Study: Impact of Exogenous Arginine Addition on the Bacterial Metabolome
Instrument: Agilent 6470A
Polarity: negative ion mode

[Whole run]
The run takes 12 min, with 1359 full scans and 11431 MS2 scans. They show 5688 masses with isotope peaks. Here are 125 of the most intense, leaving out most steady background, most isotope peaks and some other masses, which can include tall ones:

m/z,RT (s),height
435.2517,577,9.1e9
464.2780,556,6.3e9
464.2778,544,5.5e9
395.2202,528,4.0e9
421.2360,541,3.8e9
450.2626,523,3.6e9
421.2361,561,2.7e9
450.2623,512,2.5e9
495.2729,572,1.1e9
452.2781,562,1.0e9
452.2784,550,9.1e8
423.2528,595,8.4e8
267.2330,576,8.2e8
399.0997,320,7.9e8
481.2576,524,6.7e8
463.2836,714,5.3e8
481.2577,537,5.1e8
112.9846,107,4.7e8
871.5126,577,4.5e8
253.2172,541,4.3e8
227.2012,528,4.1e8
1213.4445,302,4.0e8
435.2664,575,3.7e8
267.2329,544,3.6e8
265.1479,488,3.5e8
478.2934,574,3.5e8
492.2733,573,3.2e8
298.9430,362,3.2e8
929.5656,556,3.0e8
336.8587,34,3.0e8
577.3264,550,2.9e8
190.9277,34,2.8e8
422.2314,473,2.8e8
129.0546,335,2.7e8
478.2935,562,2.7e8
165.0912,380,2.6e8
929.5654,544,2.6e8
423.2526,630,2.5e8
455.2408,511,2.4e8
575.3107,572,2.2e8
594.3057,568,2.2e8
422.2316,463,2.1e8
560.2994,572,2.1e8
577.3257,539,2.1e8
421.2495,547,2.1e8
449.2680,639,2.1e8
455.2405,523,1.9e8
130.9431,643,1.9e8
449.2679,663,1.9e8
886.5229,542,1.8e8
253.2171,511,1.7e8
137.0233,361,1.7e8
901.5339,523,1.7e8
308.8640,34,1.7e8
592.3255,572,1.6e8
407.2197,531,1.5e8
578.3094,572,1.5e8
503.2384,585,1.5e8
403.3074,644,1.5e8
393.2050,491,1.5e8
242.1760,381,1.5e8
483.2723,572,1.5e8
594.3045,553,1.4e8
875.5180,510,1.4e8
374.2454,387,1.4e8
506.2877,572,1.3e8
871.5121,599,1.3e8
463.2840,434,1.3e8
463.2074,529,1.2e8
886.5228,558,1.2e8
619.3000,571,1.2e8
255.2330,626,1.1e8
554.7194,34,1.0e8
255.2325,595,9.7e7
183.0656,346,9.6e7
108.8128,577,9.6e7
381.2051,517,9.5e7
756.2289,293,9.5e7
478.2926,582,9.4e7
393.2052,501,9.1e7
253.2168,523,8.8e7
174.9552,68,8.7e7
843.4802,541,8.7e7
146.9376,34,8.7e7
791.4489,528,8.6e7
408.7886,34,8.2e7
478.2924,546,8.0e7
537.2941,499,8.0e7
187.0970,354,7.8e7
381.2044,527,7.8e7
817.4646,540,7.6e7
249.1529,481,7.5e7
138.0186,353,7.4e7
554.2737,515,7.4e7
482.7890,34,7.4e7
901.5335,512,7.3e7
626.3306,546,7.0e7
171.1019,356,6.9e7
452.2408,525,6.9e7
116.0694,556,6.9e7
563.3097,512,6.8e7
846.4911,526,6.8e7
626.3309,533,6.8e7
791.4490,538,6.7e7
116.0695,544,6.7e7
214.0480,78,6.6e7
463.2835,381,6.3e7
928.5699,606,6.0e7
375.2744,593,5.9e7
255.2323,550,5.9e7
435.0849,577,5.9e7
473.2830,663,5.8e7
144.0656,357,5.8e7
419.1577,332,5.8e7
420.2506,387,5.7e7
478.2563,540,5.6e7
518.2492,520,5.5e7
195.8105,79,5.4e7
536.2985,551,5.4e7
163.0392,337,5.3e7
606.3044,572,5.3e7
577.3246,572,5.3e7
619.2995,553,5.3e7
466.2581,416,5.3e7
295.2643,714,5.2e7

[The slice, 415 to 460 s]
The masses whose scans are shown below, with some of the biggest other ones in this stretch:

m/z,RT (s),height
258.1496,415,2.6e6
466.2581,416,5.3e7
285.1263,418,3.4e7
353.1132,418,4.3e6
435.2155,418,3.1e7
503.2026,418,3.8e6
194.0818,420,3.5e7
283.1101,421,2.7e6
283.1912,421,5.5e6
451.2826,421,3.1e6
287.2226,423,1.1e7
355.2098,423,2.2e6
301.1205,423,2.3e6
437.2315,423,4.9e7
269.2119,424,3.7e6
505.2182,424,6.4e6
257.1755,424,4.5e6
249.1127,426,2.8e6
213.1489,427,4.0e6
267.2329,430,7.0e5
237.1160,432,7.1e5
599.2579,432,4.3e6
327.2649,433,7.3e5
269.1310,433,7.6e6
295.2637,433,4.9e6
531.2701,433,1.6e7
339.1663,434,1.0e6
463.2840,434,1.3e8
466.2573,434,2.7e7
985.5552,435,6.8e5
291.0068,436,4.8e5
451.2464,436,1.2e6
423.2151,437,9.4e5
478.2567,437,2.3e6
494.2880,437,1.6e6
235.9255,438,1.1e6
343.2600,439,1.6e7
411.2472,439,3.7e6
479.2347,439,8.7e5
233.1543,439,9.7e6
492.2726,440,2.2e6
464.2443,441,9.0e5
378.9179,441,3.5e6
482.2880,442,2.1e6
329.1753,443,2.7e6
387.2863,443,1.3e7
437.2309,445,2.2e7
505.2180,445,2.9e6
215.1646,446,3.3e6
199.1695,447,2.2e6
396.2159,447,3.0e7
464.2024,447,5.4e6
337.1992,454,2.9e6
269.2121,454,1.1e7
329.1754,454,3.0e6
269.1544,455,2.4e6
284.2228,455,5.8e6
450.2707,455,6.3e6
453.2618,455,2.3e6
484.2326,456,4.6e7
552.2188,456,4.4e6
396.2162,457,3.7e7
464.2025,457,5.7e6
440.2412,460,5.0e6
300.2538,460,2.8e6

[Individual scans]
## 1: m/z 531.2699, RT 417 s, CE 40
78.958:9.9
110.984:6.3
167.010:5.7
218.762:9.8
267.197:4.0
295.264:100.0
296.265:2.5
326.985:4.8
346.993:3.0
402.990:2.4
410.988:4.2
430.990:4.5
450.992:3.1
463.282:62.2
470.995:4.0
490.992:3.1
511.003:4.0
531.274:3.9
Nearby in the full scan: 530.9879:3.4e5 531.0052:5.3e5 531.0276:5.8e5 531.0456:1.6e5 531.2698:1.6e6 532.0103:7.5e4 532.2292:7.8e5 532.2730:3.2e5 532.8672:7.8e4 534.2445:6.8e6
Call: C24H45NaO9P-; most likely C23H45O7P as [M-H+HCOONa]-. No structure assigned. This ion alone may not settle the call. (p = 0.71) The spectrum may be mixed.
Assigned peaks: 463.282 = C23H44O7P- (loss of CHNaO2); 295.264 = C19H35O2-; 267.197 = C16H27O3-; 78.958 = O3P-

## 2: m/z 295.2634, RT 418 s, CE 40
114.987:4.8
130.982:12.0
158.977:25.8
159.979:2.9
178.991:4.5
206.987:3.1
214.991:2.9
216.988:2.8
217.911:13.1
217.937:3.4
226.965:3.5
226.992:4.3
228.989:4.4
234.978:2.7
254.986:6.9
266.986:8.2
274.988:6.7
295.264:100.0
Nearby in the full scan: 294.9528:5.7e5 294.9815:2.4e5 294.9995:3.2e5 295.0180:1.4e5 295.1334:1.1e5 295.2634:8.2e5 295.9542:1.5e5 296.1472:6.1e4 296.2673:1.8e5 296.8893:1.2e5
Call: Best ion formula, uncertain: C19H35O2-. A better scan would help confirm this. The spectrum may be mixed.

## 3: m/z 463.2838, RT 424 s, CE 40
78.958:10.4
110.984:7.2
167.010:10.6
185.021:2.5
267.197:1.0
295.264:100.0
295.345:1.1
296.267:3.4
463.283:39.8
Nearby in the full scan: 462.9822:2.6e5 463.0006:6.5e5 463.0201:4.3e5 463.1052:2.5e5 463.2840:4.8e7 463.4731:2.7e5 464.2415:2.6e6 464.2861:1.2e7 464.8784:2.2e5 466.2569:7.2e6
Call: Elutes with scan 1, and the two masses fit one molecule, C23H45O7P, as [M-H+HCOONa]- there and [M-H]- here. So this ion is probably C23H44O7P-.
Assigned peaks: 463.283 = precursor; 295.264 = C19H35O2-; 167.010 = C4H8O5P-; 110.984 = CH4O4P-; 78.958 = O3P-

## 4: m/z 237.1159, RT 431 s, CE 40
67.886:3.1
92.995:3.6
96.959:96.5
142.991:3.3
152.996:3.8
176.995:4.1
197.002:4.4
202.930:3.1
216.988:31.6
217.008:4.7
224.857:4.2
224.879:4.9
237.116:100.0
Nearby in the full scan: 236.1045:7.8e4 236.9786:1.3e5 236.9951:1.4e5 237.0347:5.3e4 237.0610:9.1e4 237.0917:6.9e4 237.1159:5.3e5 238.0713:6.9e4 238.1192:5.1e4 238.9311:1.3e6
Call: C10H21O4S-; most likely C10H22O4S as [M-H]-. No structure assigned. (p = 0.98). Class: Organic sulfuric acids and derivatives.
Possible structures for C10H22O4S [M-H]- (probability): decyl hydrogen sulfate, CCCCCCCCCCOS(=O)(=O)O 24%; decan-2-yl hydrogen sulfate, CCCCCCCCC(C)OS(=O)(=O)O 3%; other 73%
Assigned peaks: 237.116 = precursor; 96.959 = HO4S-

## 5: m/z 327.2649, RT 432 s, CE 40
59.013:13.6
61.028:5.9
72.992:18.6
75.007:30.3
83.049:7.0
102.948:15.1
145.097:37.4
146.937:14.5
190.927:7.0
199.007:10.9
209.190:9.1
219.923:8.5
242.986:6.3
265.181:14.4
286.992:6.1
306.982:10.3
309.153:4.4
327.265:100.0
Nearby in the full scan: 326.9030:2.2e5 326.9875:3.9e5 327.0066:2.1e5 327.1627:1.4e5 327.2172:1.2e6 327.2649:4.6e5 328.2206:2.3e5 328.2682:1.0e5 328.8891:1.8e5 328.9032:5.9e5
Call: Ranked ion formulas (unconfirmed): C18H35N2O3-, score 0.50. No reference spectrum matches. The spectrum may be mixed.

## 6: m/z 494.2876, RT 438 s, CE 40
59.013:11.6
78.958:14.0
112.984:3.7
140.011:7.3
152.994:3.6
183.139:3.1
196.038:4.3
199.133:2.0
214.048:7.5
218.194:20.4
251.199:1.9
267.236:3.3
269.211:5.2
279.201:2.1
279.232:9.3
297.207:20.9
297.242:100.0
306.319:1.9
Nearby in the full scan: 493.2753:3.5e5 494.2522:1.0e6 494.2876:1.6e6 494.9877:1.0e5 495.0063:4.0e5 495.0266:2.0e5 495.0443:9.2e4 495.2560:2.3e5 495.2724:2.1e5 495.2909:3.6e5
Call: C23H45NO8P-; most likely C23H46NO8P as [M-H]-. No structure assigned. (p = 0.97) Class: Glycerophospholipids. The spectrum may be mixed.
Assigned peaks: 297.242 = C18H33O3-; 297.207 = C17H29O4-; 279.232 = C18H31O2-; 269.211 = C16H29O3-; 214.048 = C5H13NO6P-; 140.011 = C2H7NO4P-; 78.958 = O3P-; 59.013 = C2H3O2-

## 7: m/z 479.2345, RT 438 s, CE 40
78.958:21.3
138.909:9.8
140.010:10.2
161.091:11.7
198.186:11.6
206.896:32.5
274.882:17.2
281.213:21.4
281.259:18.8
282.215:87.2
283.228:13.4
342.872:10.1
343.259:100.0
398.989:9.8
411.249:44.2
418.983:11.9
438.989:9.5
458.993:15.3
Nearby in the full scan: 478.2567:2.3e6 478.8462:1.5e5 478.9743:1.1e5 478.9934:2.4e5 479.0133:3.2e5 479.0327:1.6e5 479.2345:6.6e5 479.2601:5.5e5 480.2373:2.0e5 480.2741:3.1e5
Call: No confident formula. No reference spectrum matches. The spectrum may be mixed.

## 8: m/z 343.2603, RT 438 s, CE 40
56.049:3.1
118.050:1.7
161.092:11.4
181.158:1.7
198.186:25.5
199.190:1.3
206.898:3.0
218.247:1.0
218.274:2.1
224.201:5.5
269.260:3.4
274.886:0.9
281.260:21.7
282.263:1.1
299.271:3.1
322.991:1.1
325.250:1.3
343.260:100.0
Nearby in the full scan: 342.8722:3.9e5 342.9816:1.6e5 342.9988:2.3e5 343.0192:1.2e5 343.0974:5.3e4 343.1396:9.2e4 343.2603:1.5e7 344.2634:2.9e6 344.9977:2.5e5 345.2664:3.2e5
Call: The ion is C18H35N2O4-. (p = 0.99). Class: Carboxylic acids and derivatives.
Assigned peaks: 343.260 = precursor; 325.250 = C18H33N2O3- (loss of H2O); 281.260 = C17H33N2O- (loss of CH2O3); 224.201 = C14H26NO-; 198.186 = C12H24NO-; 181.158 = C12H21O-; 161.092 = C6H13N2O3-; 118.050 = C4H8NO3-; 56.049 = C3H6N-

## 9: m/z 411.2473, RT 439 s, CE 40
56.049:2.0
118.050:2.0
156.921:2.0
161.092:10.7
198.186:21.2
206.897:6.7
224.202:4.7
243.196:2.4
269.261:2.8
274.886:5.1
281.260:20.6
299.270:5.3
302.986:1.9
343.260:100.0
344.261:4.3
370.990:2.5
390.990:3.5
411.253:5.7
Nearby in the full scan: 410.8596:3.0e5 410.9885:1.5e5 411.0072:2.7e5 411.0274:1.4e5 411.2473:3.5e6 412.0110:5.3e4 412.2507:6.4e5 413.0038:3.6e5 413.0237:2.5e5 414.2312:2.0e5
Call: C19H36N2NaO6-; most likely C18H36N2O4 as [M-H+HCOONa]-. No structure assigned. (p = 0.86). Class: Carboxylic acids and derivatives. This ion alone may not settle the call.
Assigned peaks: 343.260 = C18H35N2O4- (loss of CHNaO2); 299.270 = C17H35N2O2-; 224.202 = C14H26NO-; 198.186 = C12H24NO-; 161.092 = C6H13N2O3-

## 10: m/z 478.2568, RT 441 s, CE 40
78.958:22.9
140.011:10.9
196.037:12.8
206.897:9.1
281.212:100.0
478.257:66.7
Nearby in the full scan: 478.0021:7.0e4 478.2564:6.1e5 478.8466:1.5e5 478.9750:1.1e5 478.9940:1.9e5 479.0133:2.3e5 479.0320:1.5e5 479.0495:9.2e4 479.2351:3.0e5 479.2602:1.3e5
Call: Likely the lipid PE 17:1 (C22H42NO8P, [M-H]-). (p = 0.89).
Assigned peaks: 478.257 = precursor; 281.212 = C17H29O3-; 196.037 = C5H11NO5P-; 140.011 = C2H7NO4P-; 78.958 = O3P-

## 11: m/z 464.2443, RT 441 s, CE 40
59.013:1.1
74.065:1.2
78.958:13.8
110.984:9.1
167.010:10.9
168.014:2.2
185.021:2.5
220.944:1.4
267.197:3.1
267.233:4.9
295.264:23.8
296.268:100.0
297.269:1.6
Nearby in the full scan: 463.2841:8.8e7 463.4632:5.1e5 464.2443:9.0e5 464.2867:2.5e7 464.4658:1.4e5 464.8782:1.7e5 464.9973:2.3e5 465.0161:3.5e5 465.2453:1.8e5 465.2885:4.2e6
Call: Ranked ion formulas (unconfirmed): C20H40N3O5P2-, score 0.52. The first would be C20H41N3O5P2 as [M-H]-. Assuming C20H40N3O5P2-: fragments: 296.268 C17H34N3O-, 295.264 C19H35O2-, 267.233 C17H31O2-. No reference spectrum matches. The spectrum may be mixed.

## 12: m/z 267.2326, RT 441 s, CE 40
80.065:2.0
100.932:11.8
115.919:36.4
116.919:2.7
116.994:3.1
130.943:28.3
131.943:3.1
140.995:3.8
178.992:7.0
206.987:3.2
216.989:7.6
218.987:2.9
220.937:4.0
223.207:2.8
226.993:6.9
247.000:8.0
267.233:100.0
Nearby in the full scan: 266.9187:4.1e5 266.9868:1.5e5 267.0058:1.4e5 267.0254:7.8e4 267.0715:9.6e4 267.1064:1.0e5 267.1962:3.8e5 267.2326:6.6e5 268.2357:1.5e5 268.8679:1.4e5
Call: The ion is C17H31O2-. Possibly formed in the source. The spectrum may be mixed.

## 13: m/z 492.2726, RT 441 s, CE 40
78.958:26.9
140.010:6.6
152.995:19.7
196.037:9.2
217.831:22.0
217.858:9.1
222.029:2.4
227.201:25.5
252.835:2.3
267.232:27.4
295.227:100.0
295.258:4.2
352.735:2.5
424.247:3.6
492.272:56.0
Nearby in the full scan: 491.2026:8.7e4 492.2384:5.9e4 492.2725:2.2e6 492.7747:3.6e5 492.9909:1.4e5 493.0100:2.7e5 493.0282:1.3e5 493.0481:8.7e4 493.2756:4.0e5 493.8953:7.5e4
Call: Lipid PE 18:1 (C23H44NO8P, [M-H]-); chains and positions are not fixed. (p = 0.93).
Assigned peaks: 492.272 = precursor; 295.227 = C18H31O3-; 267.232 = C17H31O2-; 227.201 = C14H27O2-; 196.037 = C5H11NO5P-; 152.995 = C3H6O5P-; 140.010 = C2H7NO4P-; 78.958 = O3P-

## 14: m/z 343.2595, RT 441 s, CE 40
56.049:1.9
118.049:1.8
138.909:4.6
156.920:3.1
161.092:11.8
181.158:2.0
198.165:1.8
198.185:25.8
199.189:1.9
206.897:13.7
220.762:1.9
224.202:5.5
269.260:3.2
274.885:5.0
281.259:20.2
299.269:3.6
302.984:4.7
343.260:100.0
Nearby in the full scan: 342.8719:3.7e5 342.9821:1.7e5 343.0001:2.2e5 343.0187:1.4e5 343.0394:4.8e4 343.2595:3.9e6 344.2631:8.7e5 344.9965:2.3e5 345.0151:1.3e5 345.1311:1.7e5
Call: Appears at about the same time as scan 9, and the two masses fit one molecule, C18H36N2O4, as [M-H+HCOONa]- there and [M-H]- here. The ion is then C18H35N2O4-.
Possible structures for C18H36N2O4 [M-H]- (probability): CCCCCCCCCCCC(=O)NCCN(CCO)CC(=O)O 41%; other 59%
Assigned peaks: 343.260 = precursor; 299.269 = C17H35N2O2- (loss of CO2); 281.259 = C17H33N2O- (loss of CH2O3); 269.260 = C16H33N2O- (loss of C2H2O3); 224.202 = C14H26NO-; 198.185 = C12H24NO-; 181.158 = C12H21O-; 161.092 = C6H13N2O3-; 118.049 = C4H8NO3-; 56.049 = C3H6N-

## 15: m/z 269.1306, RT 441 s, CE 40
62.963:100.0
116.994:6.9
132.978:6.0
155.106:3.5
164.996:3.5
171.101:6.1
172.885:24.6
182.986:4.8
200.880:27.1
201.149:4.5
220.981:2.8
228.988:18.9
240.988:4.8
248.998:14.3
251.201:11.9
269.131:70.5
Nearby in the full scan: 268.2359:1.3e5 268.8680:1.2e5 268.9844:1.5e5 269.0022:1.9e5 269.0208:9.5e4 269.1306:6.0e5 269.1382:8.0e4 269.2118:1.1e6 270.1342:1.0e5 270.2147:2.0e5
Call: Best ion formula, uncertain: C14H22O3P-. (p = 0.71) The spectrum may be mixed.

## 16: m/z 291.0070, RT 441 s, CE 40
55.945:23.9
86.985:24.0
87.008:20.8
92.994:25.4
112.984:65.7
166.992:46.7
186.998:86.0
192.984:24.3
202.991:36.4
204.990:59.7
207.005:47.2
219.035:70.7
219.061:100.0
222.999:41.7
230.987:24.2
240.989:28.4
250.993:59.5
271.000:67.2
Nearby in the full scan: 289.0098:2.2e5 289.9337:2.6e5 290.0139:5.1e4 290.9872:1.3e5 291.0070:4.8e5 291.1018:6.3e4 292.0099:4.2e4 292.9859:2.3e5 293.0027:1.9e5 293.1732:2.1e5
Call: Neutral losses: HF to 271.000. No confident formula. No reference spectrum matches.

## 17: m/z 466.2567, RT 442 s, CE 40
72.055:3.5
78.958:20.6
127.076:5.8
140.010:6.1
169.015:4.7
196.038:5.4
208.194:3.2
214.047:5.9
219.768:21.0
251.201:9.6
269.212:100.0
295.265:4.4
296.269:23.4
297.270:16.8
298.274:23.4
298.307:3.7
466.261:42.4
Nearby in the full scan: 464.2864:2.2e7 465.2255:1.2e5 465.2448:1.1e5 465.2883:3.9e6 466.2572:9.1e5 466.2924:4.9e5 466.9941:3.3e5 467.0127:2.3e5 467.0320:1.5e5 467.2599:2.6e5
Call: Likely the lipid PE 16:0 (C21H42NO8P, [M-H]-). (p = 0.73) The spectrum may be mixed.
Assigned peaks: 298.274 = C18H36NO2-; 269.212 = C16H29O3-; 251.201 = C16H27O2-; 214.047 = C5H13NO6P-; 140.010 = C2H7NO4P-; 127.076 = C7H11O2-; 78.958 = O3P-

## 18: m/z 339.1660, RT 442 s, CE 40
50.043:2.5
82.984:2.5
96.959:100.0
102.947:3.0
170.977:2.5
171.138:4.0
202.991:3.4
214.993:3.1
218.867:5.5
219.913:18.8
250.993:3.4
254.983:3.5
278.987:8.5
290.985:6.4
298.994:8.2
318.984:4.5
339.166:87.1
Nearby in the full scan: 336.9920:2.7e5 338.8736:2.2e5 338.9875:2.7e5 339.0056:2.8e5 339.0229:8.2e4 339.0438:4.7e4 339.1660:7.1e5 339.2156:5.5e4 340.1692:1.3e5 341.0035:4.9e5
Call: C15H31O4S2-; most likely C15H32O4S2 as [M-H]-. No structure assigned. (p = 0.78) The spectrum may be mixed.
Possible structures for C15H32O4S2 [M-H]- (probability): CCCCCCCCCCCCSCCCOS(=O)(=O)O (in silico) 19%; other 81%
Assigned peaks: 339.166 = precursor; 171.138 = C10H19O2-; 96.959 = HO4S-

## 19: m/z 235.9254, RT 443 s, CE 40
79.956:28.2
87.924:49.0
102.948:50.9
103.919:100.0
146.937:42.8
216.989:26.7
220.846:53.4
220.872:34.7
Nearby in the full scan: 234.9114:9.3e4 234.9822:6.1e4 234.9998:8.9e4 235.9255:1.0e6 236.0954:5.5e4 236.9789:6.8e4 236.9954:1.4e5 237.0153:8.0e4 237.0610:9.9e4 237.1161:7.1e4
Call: Likely inorganic or metal-containing ion. (p = 0.80)

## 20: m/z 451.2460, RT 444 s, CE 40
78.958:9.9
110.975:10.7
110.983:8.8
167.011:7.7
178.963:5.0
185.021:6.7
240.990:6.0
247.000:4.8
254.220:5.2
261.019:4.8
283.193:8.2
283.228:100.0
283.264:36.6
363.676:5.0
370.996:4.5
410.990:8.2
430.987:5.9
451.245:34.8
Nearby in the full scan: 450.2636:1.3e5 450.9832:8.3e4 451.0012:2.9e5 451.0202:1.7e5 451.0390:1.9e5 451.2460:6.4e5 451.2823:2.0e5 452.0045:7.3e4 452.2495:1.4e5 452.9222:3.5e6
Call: C21H40O8P-; most likely C21H41O8P as [M-H]-. No structure assigned. The spectrum may be mixed.

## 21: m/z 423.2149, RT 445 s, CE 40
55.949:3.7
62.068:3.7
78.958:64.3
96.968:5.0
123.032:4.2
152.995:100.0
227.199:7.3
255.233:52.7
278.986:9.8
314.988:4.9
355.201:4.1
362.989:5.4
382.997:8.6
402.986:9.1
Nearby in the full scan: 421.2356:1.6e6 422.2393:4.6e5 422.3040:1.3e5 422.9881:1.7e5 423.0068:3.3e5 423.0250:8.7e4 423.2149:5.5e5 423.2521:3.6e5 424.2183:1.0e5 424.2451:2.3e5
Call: A weak lead: PA 16:0, C19H37O8P, [M-H]-. (p = 0.59) The spectrum may be mixed.
Assigned peaks: 255.233 = C16H31O2-; 227.199 = C14H27O2-; 152.995 = C3H6O5P-; 96.968 = H2O4P-; 78.958 = O3P-

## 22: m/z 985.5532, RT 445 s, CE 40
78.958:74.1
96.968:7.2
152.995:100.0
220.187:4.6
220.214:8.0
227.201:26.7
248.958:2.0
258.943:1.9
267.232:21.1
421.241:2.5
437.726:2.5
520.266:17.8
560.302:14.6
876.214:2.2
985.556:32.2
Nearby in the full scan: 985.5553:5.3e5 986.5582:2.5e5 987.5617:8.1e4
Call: Likely the lipid PE 18:1 (C23H44NO8P, [2M-H]-). This ion alone may not settle the call. (p = 0.88).
Assigned peaks: 985.556 = precursor; 267.232 = C17H31O2-; 227.201 = C14H27O2-; 152.995 = C3H6O5P-; 96.968 = H2O4P-; 78.958 = O3P-

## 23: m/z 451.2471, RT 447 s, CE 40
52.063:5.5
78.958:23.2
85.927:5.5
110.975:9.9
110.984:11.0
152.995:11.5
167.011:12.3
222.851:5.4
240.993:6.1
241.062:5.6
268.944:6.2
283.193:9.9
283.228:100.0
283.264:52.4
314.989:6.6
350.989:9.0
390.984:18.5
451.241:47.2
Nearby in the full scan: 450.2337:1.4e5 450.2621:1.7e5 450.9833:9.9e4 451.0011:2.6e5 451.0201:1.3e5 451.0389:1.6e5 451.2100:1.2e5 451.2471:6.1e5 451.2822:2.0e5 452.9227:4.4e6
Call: C21H40O8P-; most likely C21H41O8P as [M-H]-. No structure assigned. The spectrum may be mixed.

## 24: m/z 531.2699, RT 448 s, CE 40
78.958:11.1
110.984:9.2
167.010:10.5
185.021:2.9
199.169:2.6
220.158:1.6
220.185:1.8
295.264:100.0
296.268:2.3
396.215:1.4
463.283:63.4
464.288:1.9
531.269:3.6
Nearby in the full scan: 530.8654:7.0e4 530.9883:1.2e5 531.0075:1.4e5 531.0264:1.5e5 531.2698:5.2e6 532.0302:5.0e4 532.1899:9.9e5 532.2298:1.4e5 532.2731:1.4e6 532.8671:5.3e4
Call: Best ion formula, uncertain: C24H45NaO9P-. This ion alone may not settle the call. (p = 0.69).
Assigned peaks: 531.269 = precursor; 295.264 = C19H35O2-; 78.958 = O3P-

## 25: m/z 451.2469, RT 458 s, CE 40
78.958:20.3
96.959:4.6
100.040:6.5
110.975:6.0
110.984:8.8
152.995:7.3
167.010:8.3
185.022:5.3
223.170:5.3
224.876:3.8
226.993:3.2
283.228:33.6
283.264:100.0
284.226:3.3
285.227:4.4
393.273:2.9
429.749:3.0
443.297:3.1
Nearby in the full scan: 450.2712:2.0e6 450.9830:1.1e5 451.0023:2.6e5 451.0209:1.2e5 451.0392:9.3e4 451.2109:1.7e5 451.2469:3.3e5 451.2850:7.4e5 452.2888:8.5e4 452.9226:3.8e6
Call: C21H40O8P-; most likely C21H41O8P as [M-H]-. No structure assigned. The spectrum may be mixed.

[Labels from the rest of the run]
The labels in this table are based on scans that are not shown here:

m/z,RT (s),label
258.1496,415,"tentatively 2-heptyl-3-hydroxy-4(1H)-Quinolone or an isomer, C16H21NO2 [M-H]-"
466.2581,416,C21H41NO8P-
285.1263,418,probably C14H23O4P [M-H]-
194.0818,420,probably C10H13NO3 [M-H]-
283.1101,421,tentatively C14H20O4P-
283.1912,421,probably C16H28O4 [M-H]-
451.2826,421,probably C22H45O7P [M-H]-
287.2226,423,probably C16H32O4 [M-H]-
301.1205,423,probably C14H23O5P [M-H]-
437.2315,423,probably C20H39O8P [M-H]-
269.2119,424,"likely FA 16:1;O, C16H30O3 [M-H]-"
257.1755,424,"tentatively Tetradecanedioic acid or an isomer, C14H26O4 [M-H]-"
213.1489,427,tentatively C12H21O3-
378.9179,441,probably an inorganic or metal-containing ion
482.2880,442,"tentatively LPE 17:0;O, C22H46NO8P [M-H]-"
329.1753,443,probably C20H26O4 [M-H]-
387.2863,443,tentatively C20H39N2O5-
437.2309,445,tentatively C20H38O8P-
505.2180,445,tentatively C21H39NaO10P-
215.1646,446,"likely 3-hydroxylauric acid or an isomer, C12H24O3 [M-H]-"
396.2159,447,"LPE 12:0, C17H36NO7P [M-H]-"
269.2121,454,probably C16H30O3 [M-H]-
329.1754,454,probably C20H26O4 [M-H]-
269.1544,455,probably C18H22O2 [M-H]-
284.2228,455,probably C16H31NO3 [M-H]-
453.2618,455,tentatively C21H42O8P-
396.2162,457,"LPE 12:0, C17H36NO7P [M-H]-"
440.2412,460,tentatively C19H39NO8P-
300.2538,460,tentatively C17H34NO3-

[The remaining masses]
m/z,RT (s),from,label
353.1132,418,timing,probably [M-H+HCOONa]- of the molecule that gives 285.1263 (C14H23O4P)
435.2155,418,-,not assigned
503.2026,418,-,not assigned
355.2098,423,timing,probably [M-H+HCOONa]- of the molecule that gives 287.2226 (C16H32O4)
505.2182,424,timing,probably [M-H+HCOONa]- of the molecule that gives 437.2315 (C20H39O8P)
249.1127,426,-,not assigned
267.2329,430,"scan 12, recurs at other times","probably C17H31O2- (the spectrum may be mixed) (perhaps background, or a peak's tail)"
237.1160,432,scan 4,probably C10H22O4S [M-H]-
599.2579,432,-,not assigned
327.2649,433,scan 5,not assigned
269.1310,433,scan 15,tentatively C14H22O3P- (the spectrum may be mixed)
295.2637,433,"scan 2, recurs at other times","tentatively C19H35O2- (the spectrum may be mixed) (perhaps background, or a peak's tail)"
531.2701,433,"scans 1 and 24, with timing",probably [M-H+HCOONa]- of the molecule that gives 463.2840 (C23H45O7P)
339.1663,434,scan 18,probably C15H32O4S2 [M-H]- (the spectrum may be mixed)
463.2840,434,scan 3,probably C23H45O7P [M-H]-
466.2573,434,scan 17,"likely PE 16:0, C21H42NO8P [M-H]- (the spectrum may be mixed)"
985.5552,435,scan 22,"likely PE 18:1, C23H44NO8P [2M-H]-"
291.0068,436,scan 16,not assigned
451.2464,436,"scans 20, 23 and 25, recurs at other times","probably C21H41O8P [M-H]- (the spectrum may be mixed) (perhaps background, or a peak's tail)"
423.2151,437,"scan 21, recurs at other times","tentatively PA 16:0, C19H37O8P [M-H]- (the spectrum may be mixed) (perhaps background, or a peak's tail)"
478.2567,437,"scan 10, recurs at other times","likely PE 17:1, C22H42NO8P [M-H]- (perhaps background, or a peak's tail)"
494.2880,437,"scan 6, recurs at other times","probably C23H46NO8P [M-H]- (the spectrum may be mixed) (perhaps background, or a peak's tail)"
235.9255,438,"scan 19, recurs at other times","probably an inorganic or metal-containing ion (perhaps background, or a peak's tail)"
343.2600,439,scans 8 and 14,probably C18H36N2O4 [M-H]-
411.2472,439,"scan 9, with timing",probably [M-H+HCOONa]- of the molecule that gives 343.2600 (C18H36N2O4)
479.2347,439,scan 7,not assigned
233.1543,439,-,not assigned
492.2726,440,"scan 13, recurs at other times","PE 18:1, C23H44NO8P [M-H]- (perhaps background, or a peak's tail)"
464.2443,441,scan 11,not assigned
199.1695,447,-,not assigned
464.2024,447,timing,probably [M-H+HCOONa]- of the molecule that gives 396.2159 (LPE 12:0)
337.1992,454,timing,probably [M-H+HCOONa]- of the molecule that gives 269.2121 (C16H30O3)
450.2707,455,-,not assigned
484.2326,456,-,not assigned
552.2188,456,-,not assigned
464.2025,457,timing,probably [M-H+HCOONa]- of the molecule that gives 396.2162 (LPE 12:0)

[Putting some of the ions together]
- At 418 s, 2 masses probably come from one molecule, C14H23O4P: 285.1263 [M-H]- and 353.1132 [M-H+HCOONa]-.
- At 423 s, 2 masses probably come from one molecule, C16H32O4: 287.2226 [M-H]- and 355.2098 [M-H+HCOONa]-.
- At 423 s, 2 masses probably come from one molecule, C20H39O8P: 437.2315 [M-H]- and 505.2182 [M-H+HCOONa]-.
- At 434 s, 2 masses probably come from one molecule, C23H45O7P: 463.2840 [M-H]- and 531.2701 [M-H+HCOONa]-.
- At 439 s, 2 masses probably come from one molecule, C18H36N2O4: 343.2600 [M-H]- and 411.2472 [M-H+HCOONa]-.
- At 447 s, 2 masses probably come from one molecule, LPE 12:0 (C17H36NO7P): 396.2159 [M-H]- and 464.2024 [M-H+HCOONa]-.
- At 454 s, 2 masses probably come from one molecule, C16H30O3: 269.2121 [M-H]- and 337.1992 [M-H+HCOONa]-.
- At 457 s, 2 masses probably come from one molecule, LPE 12:0 (C17H36NO7P): 396.2162 [M-H]- and 464.2025 [M-H+HCOONa]-.